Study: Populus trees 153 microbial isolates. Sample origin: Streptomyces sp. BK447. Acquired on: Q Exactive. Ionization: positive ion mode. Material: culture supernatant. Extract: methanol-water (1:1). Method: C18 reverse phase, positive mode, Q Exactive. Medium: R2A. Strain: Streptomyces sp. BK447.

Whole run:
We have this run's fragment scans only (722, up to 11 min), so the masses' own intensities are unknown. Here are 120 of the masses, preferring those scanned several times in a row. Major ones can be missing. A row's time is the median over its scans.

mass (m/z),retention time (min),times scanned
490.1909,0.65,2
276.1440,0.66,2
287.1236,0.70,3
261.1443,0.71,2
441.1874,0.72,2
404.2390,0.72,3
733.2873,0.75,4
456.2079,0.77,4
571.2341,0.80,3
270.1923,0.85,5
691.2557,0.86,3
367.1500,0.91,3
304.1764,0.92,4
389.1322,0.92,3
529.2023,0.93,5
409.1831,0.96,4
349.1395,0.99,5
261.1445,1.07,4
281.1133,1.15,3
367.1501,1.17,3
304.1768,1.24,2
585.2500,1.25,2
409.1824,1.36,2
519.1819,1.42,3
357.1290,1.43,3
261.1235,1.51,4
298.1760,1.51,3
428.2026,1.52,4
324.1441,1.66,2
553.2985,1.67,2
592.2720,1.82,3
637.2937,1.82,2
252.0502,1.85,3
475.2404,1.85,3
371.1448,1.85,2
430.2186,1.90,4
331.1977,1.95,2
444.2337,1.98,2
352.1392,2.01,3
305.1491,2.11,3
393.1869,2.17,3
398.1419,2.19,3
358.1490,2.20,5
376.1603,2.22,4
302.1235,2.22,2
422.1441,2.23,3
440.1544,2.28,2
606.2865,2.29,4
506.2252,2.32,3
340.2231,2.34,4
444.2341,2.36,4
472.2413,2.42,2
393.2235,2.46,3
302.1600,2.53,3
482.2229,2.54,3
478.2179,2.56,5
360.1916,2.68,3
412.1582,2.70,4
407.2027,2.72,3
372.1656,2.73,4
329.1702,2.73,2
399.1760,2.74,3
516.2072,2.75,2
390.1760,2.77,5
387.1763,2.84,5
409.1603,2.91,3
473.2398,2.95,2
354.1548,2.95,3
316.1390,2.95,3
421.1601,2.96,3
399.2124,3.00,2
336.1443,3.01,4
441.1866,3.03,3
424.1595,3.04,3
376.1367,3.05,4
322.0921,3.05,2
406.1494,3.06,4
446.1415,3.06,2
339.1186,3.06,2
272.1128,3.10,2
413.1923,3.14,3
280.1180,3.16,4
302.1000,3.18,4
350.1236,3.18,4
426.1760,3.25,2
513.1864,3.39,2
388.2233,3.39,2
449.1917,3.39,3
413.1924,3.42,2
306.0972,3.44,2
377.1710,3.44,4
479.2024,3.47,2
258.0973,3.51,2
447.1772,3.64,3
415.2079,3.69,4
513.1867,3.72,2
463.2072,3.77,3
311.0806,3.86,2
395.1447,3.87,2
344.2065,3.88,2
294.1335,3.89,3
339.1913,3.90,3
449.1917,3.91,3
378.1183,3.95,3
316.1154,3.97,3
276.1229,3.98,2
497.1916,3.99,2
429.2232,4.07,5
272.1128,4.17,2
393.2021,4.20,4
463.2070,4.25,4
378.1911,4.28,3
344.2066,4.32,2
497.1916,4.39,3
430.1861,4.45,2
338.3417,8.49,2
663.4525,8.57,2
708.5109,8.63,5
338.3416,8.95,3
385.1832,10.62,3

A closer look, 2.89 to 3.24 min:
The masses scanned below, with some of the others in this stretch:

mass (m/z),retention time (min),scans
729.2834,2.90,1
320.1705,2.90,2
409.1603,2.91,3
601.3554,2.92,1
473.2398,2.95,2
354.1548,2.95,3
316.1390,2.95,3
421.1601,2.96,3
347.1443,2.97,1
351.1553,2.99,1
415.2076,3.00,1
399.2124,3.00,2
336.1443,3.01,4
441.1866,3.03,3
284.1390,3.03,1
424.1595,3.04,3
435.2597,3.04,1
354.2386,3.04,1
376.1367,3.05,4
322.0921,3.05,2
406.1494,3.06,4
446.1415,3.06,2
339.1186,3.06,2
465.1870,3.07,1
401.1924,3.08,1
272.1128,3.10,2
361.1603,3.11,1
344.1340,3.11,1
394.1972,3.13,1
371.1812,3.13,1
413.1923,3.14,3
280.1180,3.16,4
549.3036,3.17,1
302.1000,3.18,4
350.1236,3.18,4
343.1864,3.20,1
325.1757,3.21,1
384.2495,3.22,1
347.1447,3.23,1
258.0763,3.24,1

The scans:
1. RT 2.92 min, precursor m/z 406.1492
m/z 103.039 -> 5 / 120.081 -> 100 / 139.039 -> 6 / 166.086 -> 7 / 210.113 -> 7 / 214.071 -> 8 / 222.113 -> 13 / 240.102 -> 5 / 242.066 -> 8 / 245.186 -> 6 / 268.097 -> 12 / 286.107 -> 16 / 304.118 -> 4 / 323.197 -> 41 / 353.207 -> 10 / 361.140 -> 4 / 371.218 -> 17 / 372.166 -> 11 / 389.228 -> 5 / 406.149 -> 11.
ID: Composition C20H24NO8+; not identified further. Likely class: Carboxylic acids and derivatives.
Peak assignments: m/z 103.039 C4H7O3+; m/z 139.039 C7H7O3+; m/z 166.086 C9H12NO2+; m/z 210.113 C11H16NO3+; m/z 214.071 C9H12NO5+; m/z 222.113 C12H16NO3+; m/z 240.102 C15H14NO2+; m/z 242.066 C10H12NO6+; m/z 268.097 C16H14NO3+; m/z 286.107 C16H16NO4+; m/z 304.118 C16H18NO5+; m/z 406.149 precursor

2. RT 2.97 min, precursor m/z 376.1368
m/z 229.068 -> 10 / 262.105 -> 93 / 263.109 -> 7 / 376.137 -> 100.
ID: Ion C17H23NNaO7+, likely [M+Na]+ of C17H23NO7; structure open. Likely class: Carboxylic acids and derivatives.
Peak assignments: m/z 229.068 C8H14NaO6+; m/z 262.105 C12H17NNaO4+; m/z 376.137 precursor

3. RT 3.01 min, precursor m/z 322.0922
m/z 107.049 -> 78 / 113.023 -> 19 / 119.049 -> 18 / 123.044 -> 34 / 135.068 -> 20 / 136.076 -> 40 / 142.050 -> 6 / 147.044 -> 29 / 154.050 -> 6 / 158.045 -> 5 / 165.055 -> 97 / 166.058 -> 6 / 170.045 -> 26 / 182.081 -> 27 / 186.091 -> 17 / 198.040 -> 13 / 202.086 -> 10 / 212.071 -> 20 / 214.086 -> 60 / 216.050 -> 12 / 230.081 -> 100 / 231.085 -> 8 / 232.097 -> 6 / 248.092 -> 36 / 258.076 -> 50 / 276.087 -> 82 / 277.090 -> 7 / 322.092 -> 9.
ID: Composition C15H16NO7+; not identified further. Likely class: Carboxylic acids and derivatives.
Peak assignments: m/z 107.049 C7H7O+; m/z 113.023 C5H5O3+; m/z 119.049 C8H7O+; m/z 123.044 C7H7O2+; m/z 135.068 C8H9NO+•; m/z 136.076 C8H10NO+; m/z 142.050 C6H8NO3+; m/z 147.044 C9H7O2+; m/z 154.050 C7H8NO3+; m/z 158.045 C6H8NO4+; m/z 165.055 C9H9O3+; m/z 170.045 C7H8NO4+; m/z 182.081 C9H12NO3+; m/z 186.091 C12H12NO+; m/z 198.040 C8H8NO5+; m/z 202.086 C12H12NO2+; m/z 212.071 C13H10NO2+; m/z 214.086 C13H12NO2+; m/z 216.050 C8H10NO6+; m/z 230.081 C13H12NO3+ loss of C2H4O4; m/z 232.097 C13H14NO3+ loss of C2H2O4; m/z 248.092 C13H14NO4+ loss of C2H2O3; m/z 258.076 C14H12NO4+ loss of CH2O2 + H2O; m/z 276.087 C14H14NO5+ loss of CH2O2; m/z 322.092 precursor

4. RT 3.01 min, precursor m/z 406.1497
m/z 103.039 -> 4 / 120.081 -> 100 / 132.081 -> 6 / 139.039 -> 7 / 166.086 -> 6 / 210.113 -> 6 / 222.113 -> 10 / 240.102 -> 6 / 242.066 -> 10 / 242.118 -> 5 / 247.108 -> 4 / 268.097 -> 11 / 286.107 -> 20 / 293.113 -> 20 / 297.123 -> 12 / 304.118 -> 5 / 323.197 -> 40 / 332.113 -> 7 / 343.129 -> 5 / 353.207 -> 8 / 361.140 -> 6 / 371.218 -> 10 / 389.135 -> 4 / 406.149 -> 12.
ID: Composition C20H24NO8+; not identified further. Likely class: Carboxylic acids and derivatives.
Peak assignments: m/z 103.039 C4H7O3+; m/z 132.081 C9H10N+; m/z 139.039 C7H7O3+; m/z 166.086 C9H12NO2+; m/z 210.113 C11H16NO3+; m/z 222.113 C12H16NO3+; m/z 240.102 C15H14NO2+; m/z 242.066 C10H12NO6+; m/z 242.118 C15H16NO2+; m/z 268.097 C16H14NO3+; m/z 286.107 C16H16NO4+; m/z 304.118 C16H18NO5+; m/z 332.113 C17H18NO6+ loss of C3H6O2; m/z 406.149 precursor

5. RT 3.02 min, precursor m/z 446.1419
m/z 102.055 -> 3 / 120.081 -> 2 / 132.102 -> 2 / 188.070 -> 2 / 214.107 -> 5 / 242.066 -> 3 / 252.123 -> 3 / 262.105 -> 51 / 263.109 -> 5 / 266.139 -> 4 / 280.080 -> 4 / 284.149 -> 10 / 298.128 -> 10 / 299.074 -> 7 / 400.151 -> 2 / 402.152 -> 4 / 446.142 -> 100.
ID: Ion C20H25NNaO9+, likely [M+Na]+ of C20H25NO9; structure open.
Peak assignments: m/z 102.055 C4H8NO2+; m/z 132.102 C6H14NO2+; m/z 188.070 C11H10NO2+; m/z 214.107 C10H16NO4+; m/z 242.066 C10H12NO6+; m/z 252.123 C13H18NO4+; m/z 262.105 C12H17NNaO4+; m/z 266.139 C14H20NO4+; m/z 280.080 C11H15NNaO6+; m/z 284.149 C14H22NO5+; m/z 298.128 C14H20NO6+; m/z 299.074 C11H16NaO8+; m/z 402.152 C19H25NNaO7+ loss of CO2; m/z 446.142 precursor

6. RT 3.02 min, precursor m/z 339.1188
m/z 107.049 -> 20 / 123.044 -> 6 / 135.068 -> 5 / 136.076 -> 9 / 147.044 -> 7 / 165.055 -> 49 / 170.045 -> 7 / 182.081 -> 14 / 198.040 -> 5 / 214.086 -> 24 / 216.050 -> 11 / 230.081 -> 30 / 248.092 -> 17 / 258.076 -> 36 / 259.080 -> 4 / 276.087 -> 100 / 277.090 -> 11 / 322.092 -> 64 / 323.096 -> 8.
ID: Composition C15H19N2O7+; not identified further. Likely class: Carboxylic acids and derivatives.
Peak assignments: m/z 107.049 C7H7O+; m/z 123.044 C7H7O2+; m/z 136.076 C8H10NO+; m/z 147.044 C9H7O2+; m/z 165.055 C9H9O3+; m/z 170.045 C7H8NO4+; m/z 182.081 C9H12NO3+; m/z 198.040 C8H8NO5+; m/z 214.086 C13H12NO2+; m/z 216.050 C8H10NO6+; m/z 230.081 C13H12NO3+; m/z 248.092 C13H14NO4+ loss of C2H5NO3; m/z 258.076 C14H12NO4+; m/z 276.087 C14H14NO5+ loss of CH5NO2; m/z 322.092 C15H16NO7+ loss of NH3

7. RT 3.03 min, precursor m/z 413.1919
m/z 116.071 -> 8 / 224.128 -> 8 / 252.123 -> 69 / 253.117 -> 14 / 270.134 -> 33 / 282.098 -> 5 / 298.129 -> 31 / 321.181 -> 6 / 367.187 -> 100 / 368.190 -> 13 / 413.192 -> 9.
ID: Ion C19H29N2O8+, likely [M+H]+ of C19H28N2O8; structure open. Likely class: Carboxylic acids and derivatives.
Peak assignments: m/z 116.071 C5H10NO2+; m/z 224.128 C12H18NO3+; m/z 252.123 C13H18NO4+; m/z 270.134 C13H20NO5+; m/z 282.098 C13H16NO6+; m/z 298.129 C14H20NO6+; m/z 321.181 C17H25N2O4+ loss of C2H4O4; m/z 367.187 C18H27N2O6+ loss of CH2O2; m/z 413.192 precursor

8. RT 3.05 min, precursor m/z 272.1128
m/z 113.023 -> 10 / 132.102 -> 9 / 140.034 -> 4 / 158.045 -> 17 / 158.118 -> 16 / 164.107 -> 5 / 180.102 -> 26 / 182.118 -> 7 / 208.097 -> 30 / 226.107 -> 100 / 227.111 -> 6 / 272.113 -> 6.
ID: Ion C12H18NO6+, likely [M+H]+ of C12H17NO6; structure open. Likely class: Carboxylic acids and derivatives.
Peak assignments: m/z 113.023 C5H5O3+; m/z 132.102 C6H14NO2+; m/z 140.034 C6H6NO3+; m/z 158.045 C6H8NO4+; m/z 158.118 C8H16NO2+; m/z 164.107 C10H14NO+; m/z 180.102 C10H14NO2+ loss of C2H4O4; m/z 182.118 C10H16NO2+ loss of C2H2O4; m/z 208.097 C11H14NO3+ loss of CH2O2 + H2O; m/z 226.107 C11H16NO4+ loss of CH2O2; m/z 272.113 precursor

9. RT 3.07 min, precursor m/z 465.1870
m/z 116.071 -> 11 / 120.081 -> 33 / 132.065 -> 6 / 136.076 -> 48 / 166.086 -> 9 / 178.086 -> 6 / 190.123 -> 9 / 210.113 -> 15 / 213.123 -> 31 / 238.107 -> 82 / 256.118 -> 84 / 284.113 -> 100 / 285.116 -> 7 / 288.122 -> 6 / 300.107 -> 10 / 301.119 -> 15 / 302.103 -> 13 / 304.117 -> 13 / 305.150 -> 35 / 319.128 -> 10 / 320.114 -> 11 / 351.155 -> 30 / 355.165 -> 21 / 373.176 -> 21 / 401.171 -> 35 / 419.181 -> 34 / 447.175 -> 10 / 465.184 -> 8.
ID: Ion C22H29N2O9+, likely [M+H]+ of C22H28N2O9; structure open.
Peak assignments: m/z 116.071 C5H10NO2+; m/z 132.065 C5H10NO3+; m/z 136.076 C8H10NO+; m/z 166.086 C9H12NO2+; m/z 178.086 C10H12NO2+; m/z 190.123 C12H16NO+; m/z 210.113 C11H16NO3+; m/z 213.123 C10H17N2O3+; m/z 238.107 C12H16NO4+; m/z 256.118 C12H18NO5+; m/z 284.113 C13H18NO6+; m/z 288.122 C16H18NO4+; m/z 300.107 C13H18NO7+; m/z 301.119 C16H17N2O4+; m/z 302.103 C16H16NO5+; m/z 304.117 C16H18NO5+; m/z 305.150 C16H21N2O4+; m/z 319.128 C16H19N2O5+; m/z 320.114 C16H18NO6+; m/z 351.155 C17H23N2O6+; m/z 355.165 C20H23N2O4+; m/z 373.176 C20H25N2O5+ loss of C2H4O4; m/z 401.171 C21H25N2O6+ loss of CH2O2 + H2O; m/z 419.181 C21H27N2O7+ loss of CH2O2; m/z 447.175 C22H27N2O8+ loss of H2O; m/z 465.184 precursor

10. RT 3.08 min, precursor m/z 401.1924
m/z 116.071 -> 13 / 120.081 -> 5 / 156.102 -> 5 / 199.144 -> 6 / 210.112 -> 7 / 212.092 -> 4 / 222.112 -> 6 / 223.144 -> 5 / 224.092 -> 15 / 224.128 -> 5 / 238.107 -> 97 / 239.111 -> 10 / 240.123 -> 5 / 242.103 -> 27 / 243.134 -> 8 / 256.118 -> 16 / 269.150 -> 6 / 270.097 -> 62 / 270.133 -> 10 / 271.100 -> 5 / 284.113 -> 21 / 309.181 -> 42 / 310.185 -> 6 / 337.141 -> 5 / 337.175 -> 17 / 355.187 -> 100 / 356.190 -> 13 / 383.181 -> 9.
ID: Ion C18H29N2O8+, likely [M+H]+ of C18H28N2O8; structure open. Likely class: Carboxylic acids and derivatives.
Peak assignments: m/z 116.071 C5H10NO2+; m/z 156.102 C8H14NO2+; m/z 199.144 C10H19N2O2+; m/z 210.112 C11H16NO3+; m/z 212.092 C10H14NO4+; m/z 222.112 C12H16NO3+; m/z 223.144 C12H19N2O2+; m/z 224.092 C11H14NO4+; m/z 224.128 C12H18NO3+; m/z 238.107 C12H16NO4+; m/z 240.123 C12H18NO4+; m/z 242.103 C11H16NO5+; m/z 243.134 C11H19N2O4+; m/z 256.118 C12H18NO5+; m/z 269.150 C13H21N2O4+; m/z 270.097 C12H16NO6+; m/z 270.133 C13H20NO5+; m/z 284.113 C13H18NO6+; m/z 309.181 C16H25N2O4+ loss of C2H4O4; m/z 337.141 C16H21N2O6+; m/z 337.175 C17H25N2O5+ loss of CH2O2 + H2O; m/z 355.187 C17H27N2O6+ loss of CH2O2; m/z 383.181 C18H27N2O7+ loss of H2O

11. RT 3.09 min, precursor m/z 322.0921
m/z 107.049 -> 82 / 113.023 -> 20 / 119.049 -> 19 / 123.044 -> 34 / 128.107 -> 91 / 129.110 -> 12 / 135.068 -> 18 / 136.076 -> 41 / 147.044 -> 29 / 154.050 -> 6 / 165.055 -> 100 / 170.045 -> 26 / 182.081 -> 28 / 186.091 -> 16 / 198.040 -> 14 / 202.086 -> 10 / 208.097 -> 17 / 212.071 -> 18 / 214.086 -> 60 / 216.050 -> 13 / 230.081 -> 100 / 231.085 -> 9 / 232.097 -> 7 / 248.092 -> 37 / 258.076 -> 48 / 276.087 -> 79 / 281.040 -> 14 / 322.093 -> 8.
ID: Composition C15H16NO7+; not identified further. Likely class: Carboxylic acids and derivatives.
Peak assignments: m/z 107.049 C7H7O+; m/z 113.023 C5H5O3+; m/z 119.049 C8H7O+; m/z 123.044 C7H7O2+; m/z 135.068 C8H9NO+•; m/z 136.076 C8H10NO+; m/z 147.044 C9H7O2+; m/z 154.050 C7H8NO3+; m/z 165.055 C9H9O3+; m/z 170.045 C7H8NO4+; m/z 182.081 C9H12NO3+; m/z 186.091 C12H12NO+; m/z 198.040 C8H8NO5+; m/z 202.086 C12H12NO2+; m/z 208.097 C11H14NO3+; m/z 212.071 C13H10NO2+; m/z 214.086 C13H12NO2+; m/z 216.050 C8H10NO6+; m/z 230.081 C13H12NO3+ loss of C2H4O4; m/z 232.097 C13H14NO3+ loss of C2H2O4; m/z 248.092 C13H14NO4+ loss of C2H2O3; m/z 258.076 C14H12NO4+ loss of CH2O2 + H2O; m/z 276.087 C14H14NO5+ loss of CH2O2; m/z 322.093 precursor

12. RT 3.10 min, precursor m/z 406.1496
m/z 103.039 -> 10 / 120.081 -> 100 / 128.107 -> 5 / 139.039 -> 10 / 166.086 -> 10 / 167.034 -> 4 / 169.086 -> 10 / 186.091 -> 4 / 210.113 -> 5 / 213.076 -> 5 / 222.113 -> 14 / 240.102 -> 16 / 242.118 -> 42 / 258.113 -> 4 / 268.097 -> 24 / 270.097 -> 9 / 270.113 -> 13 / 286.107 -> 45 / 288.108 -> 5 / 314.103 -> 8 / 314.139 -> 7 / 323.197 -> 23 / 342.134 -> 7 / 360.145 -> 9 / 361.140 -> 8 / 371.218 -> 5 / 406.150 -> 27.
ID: Composition C20H24NO8+; not identified further. Likely class: Carboxylic acids and derivatives.
Peak assignments: m/z 103.039 C4H7O3+; m/z 128.107 C7H14NO+; m/z 139.039 C7H7O3+; m/z 166.086 C9H12NO2+; m/z 167.034 C8H7O4+; m/z 169.086 C9H13O3+; m/z 186.091 C12H12NO+; m/z 210.113 C11H16NO3+; m/z 213.076 C10H13O5+; m/z 222.113 C12H16NO3+; m/z 240.102 C15H14NO2+; m/z 242.118 C15H16NO2+; m/z 258.113 C15H16NO3+; m/z 268.097 C16H14NO3+; m/z 270.097 C12H16NO6+; m/z 270.113 C16H16NO3+; m/z 286.107 C16H16NO4+; m/z 288.108 C12H18NO7+; m/z 314.103 C17H16NO5+ loss of C3H8O3; m/z 314.139 C18H20NO4+ loss of C2H4O4; m/z 342.134 C19H20NO5+ loss of CH2O2 + H2O; m/z 360.145 C19H22NO6+ loss of CH2O2; m/z 406.150 precursor

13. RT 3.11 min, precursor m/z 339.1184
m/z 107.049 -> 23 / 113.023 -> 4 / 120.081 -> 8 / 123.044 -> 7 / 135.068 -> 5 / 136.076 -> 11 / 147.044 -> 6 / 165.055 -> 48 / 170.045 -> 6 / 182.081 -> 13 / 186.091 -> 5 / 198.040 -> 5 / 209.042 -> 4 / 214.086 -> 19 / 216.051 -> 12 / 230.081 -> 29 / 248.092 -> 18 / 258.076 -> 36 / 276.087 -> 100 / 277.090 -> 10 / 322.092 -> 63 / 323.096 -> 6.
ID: Composition C15H19N2O7+; not identified further.
Peak assignments: m/z 107.049 C7H7O+; m/z 113.023 C5H5O3+; m/z 123.044 C7H7O2+; m/z 136.076 C8H10NO+; m/z 147.044 C9H7O2+; m/z 165.055 C9H9O3+; m/z 170.045 C7H8NO4+; m/z 182.081 C9H12NO3+; m/z 186.091 C12H12NO+; m/z 198.040 C8H8NO5+; m/z 214.086 C13H12NO2+; m/z 216.051 C8H10NO6+; m/z 230.081 C13H12NO3+; m/z 248.092 C13H14NO4+ loss of C2H5NO3; m/z 258.076 C14H12NO4+; m/z 276.087 C14H14NO5+ loss of CH5NO2; m/z 322.092 C15H16NO7+ loss of NH3

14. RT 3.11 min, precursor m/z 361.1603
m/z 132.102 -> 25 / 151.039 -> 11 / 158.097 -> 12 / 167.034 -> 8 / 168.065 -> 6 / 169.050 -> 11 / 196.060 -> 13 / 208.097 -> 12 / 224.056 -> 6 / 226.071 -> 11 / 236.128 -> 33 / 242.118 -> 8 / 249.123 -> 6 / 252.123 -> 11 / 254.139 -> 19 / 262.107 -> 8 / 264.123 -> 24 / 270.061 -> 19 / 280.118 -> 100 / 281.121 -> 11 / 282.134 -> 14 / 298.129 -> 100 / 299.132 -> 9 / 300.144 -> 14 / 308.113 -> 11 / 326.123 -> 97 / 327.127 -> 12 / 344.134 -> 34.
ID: Tentative composition C15H25N2O8+.
Peak assignments: m/z 132.102 C6H14NO2+; m/z 151.039 C8H7O3+; m/z 158.097 C11H12N+; m/z 167.034 C8H7O4+; m/z 168.065 C8H10NO3+; m/z 169.050 C8H9O4+; m/z 196.060 C9H10NO4+; m/z 208.097 C11H14NO3+; m/z 226.071 C10H12NO5+; m/z 236.128 C13H18NO3+; m/z 249.123 C13H17N2O3+; m/z 252.123 C13H18NO4+; m/z 254.139 C13H20NO4+; m/z 262.107 C14H16NO4+; m/z 264.123 C14H18NO4+; m/z 280.118 C14H18NO5+; m/z 282.134 C14H20NO5+ loss of CH5NO3; m/z 298.129 C14H20NO6+ loss of CH5NO2; m/z 300.144 C14H22NO6+ loss of CH3NO2; m/z 308.113 C15H18NO6+ loss of 2 H2O + NH3; m/z 326.123 C15H20NO7+ loss of H2O + NH3; m/z 344.134 C15H22NO8+ loss of NH3

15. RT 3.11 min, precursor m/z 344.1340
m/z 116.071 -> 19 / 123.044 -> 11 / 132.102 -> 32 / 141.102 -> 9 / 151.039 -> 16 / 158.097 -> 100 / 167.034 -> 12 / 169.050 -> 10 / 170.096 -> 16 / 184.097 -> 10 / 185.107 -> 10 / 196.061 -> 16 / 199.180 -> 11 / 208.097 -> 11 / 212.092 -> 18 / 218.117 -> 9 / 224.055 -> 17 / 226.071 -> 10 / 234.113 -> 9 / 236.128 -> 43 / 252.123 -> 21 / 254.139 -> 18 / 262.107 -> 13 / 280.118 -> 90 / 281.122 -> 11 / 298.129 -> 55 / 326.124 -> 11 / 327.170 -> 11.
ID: Composition C15H22NO8+; not identified further. Likely class: Carboxylic acids and derivatives.
Peak assignments: m/z 116.071 C5H10NO2+; m/z 123.044 C7H7O2+; m/z 132.102 C6H14NO2+; m/z 151.039 C8H7O3+; m/z 158.097 C11H12N+; m/z 167.034 C8H7O4+; m/z 169.050 C8H9O4+; m/z 170.096 C12H12N+; m/z 184.097 C9H14NO3+; m/z 196.061 C9H10NO4+; m/z 208.097 C11H14NO3+; m/z 212.092 C10H14NO4+; m/z 218.117 C13H16NO2+; m/z 224.055 C10H10NO5+; m/z 226.071 C10H12NO5+; m/z 234.113 C13H16NO3+; m/z 236.128 C13H18NO3+; m/z 252.123 C13H18NO4+ loss of C2H4O4; m/z 254.139 C13H20NO4+ loss of C2H2O4; m/z 262.107 C14H16NO4+; m/z 280.118 C14H18NO5+ loss of CH2O2 + H2O; m/z 298.129 C14H20NO6+ loss of CH2O2; m/z 326.124 C15H20NO7+ loss of H2O

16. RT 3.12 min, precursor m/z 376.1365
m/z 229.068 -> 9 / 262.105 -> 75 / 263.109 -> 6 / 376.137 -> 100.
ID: Ion C17H23NNaO7+, likely [M+Na]+ of C17H23NO7; structure open.
Peak assignments: m/z 229.068 C8H14NaO6+; m/z 262.105 C12H17NNaO4+; m/z 376.137 precursor

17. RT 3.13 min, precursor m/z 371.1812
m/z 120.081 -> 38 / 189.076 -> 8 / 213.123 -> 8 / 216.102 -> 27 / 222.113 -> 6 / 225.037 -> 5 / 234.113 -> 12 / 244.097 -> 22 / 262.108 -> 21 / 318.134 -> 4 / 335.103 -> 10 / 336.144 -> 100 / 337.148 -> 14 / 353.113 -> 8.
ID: Ion C17H27N2O7+, likely [M+NH4]+ of C17H23NO7; structure open. Likely class: Carboxylic acids and derivatives.
Peak assignments: m/z 189.076 C8H13O5+; m/z 213.123 C10H17N2O3+; m/z 222.113 C12H16NO3+; m/z 234.113 C13H16NO3+; m/z 244.097 C14H14NO3+; m/z 262.108 C14H16NO4+; m/z 318.134 C17H20NO5+ loss of 2 H2O + NH3; m/z 336.144 C17H22NO6+ loss of H2O + NH3

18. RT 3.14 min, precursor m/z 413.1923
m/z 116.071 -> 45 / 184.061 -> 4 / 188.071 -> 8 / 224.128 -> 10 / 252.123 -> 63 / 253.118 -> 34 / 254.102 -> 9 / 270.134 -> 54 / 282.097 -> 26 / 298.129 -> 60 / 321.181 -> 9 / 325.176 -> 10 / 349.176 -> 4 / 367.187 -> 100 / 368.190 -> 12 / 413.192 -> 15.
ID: Ion C19H29N2O8+, likely [M+H]+ of C19H28N2O8; structure open. Likely class: Carboxylic acids and derivatives.
Peak assignments: m/z 116.071 C5H10NO2+; m/z 184.061 C8H10NO4+; m/z 188.071 C11H10NO2+; m/z 224.128 C12H18NO3+; m/z 252.123 C13H18NO4+; m/z 253.118 C12H17N2O4+; m/z 254.102 C12H16NO5+; m/z 270.134 C13H20NO5+; m/z 282.097 C13H16NO6+; m/z 298.129 C14H20NO6+; m/z 321.181 C17H25N2O4+ loss of C2H4O4; m/z 325.176 C16H25N2O5+ loss of C3H4O3; m/z 349.176 C18H25N2O5+ loss of CH2O2 + H2O; m/z 367.187 C18H27N2O6+ loss of CH2O2; m/z 413.192 precursor

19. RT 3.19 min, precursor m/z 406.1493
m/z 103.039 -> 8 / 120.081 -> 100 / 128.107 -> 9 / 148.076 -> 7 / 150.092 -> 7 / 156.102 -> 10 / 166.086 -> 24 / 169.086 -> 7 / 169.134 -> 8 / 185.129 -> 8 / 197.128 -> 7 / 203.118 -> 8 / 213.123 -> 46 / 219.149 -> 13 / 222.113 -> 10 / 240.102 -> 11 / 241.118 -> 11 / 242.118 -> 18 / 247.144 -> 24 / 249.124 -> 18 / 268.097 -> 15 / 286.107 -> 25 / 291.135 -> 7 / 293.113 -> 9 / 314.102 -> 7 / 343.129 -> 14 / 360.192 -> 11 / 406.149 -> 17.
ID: Tentative composition C20H24NO8+.
Peak assignments: m/z 103.039 C4H7O3+; m/z 128.107 C7H14NO+; m/z 148.076 C9H10NO+; m/z 150.092 C9H12NO+; m/z 156.102 C8H14NO2+; m/z 166.086 C9H12NO2+; m/z 169.086 C9H13O3+; m/z 222.113 C12H16NO3+; m/z 240.102 C15H14NO2+; m/z 242.118 C15H16NO2+; m/z 268.097 C16H14NO3+; m/z 286.107 C16H16NO4+; m/z 314.102 C17H16NO5+ loss of C3H8O3; m/z 406.149 precursor

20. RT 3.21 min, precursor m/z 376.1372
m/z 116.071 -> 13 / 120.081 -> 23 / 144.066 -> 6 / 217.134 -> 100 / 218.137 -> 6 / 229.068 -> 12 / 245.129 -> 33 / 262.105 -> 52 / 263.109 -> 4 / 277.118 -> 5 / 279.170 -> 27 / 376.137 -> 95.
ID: Composition C17H23NNaO7+; not identified further. A better scan would help confirm this.

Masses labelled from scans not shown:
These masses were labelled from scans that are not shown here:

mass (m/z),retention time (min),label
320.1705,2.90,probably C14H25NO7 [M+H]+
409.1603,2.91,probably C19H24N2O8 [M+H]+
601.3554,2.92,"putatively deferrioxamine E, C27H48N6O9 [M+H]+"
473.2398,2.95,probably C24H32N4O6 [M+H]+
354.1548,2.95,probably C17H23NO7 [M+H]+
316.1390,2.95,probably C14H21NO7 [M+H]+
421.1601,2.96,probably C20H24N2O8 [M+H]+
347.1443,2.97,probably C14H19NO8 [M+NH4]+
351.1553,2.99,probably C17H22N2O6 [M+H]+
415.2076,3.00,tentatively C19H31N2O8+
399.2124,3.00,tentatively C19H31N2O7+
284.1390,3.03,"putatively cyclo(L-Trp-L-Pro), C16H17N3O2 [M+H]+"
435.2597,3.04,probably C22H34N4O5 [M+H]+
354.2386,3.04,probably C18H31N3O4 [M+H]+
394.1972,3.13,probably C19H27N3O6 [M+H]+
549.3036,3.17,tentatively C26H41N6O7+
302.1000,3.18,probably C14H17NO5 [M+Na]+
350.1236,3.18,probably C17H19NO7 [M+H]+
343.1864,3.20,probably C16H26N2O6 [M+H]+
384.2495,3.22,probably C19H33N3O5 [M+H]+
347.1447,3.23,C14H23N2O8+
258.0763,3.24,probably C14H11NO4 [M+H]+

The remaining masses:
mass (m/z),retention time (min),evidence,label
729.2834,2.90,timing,probably [2M+Na]+ of the molecule that gives 354.1548 (C17H23NO7)
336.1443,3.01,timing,probably [M+H-H2O]+ of the molecule that gives 354.1548 (C17H23NO7)
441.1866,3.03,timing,probably [M+NH4]+ of the molecule that gives 446.1415 (C20H25NO9)
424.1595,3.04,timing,probably [M+H]+ of the molecule that gives 446.1415 (C20H25NO9)
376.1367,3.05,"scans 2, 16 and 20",probably C17H23NO7 [M+Na]+
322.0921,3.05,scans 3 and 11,C15H16NO7+
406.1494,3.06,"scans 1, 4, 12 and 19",C20H24NO8+
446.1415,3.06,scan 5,probably C20H25NO9 [M+Na]+
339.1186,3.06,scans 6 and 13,C15H19N2O7+
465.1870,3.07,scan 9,probably C22H28N2O9 [M+H]+
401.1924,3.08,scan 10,probably C18H28N2O8 [M+H]+
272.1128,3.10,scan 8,probably C12H17NO6 [M+H]+
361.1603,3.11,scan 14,tentatively C15H25N2O8+
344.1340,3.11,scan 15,C15H22NO8+
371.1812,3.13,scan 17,probably C17H23NO7 [M+NH4]+
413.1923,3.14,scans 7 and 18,probably C19H28N2O8 [M+H]+
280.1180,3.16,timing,probably [M+H]+ of the molecule that gives 302.1000 (C14H17NO5)
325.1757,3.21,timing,probably [M+H-H2O]+ of the molecule that gives 343.1864 (C16H26N2O6)

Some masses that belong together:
- At 2.95 min, 3 masses probably come from one molecule, C17H23NO7: 354.1548 [M+H]+, 336.1443 [M+H-H2O]+ and 729.2834 [2M+Na]+.
- At 3.06 min, 3 masses probably come from one molecule, C20H25NO9: 446.1415 [M+Na]+, 424.1595 [M+H]+ and 441.1866 [M+NH4]+.
- At 3.18 min, 2 masses probably come from one molecule, C14H17NO5: 302.1000 [M+Na]+ and 280.1180 [M+H]+.
- At 3.20 min, 2 masses probably come from one molecule, C16H26N2O6: 343.1864 [M+H]+ and 325.1757 [M+H-H2O]+.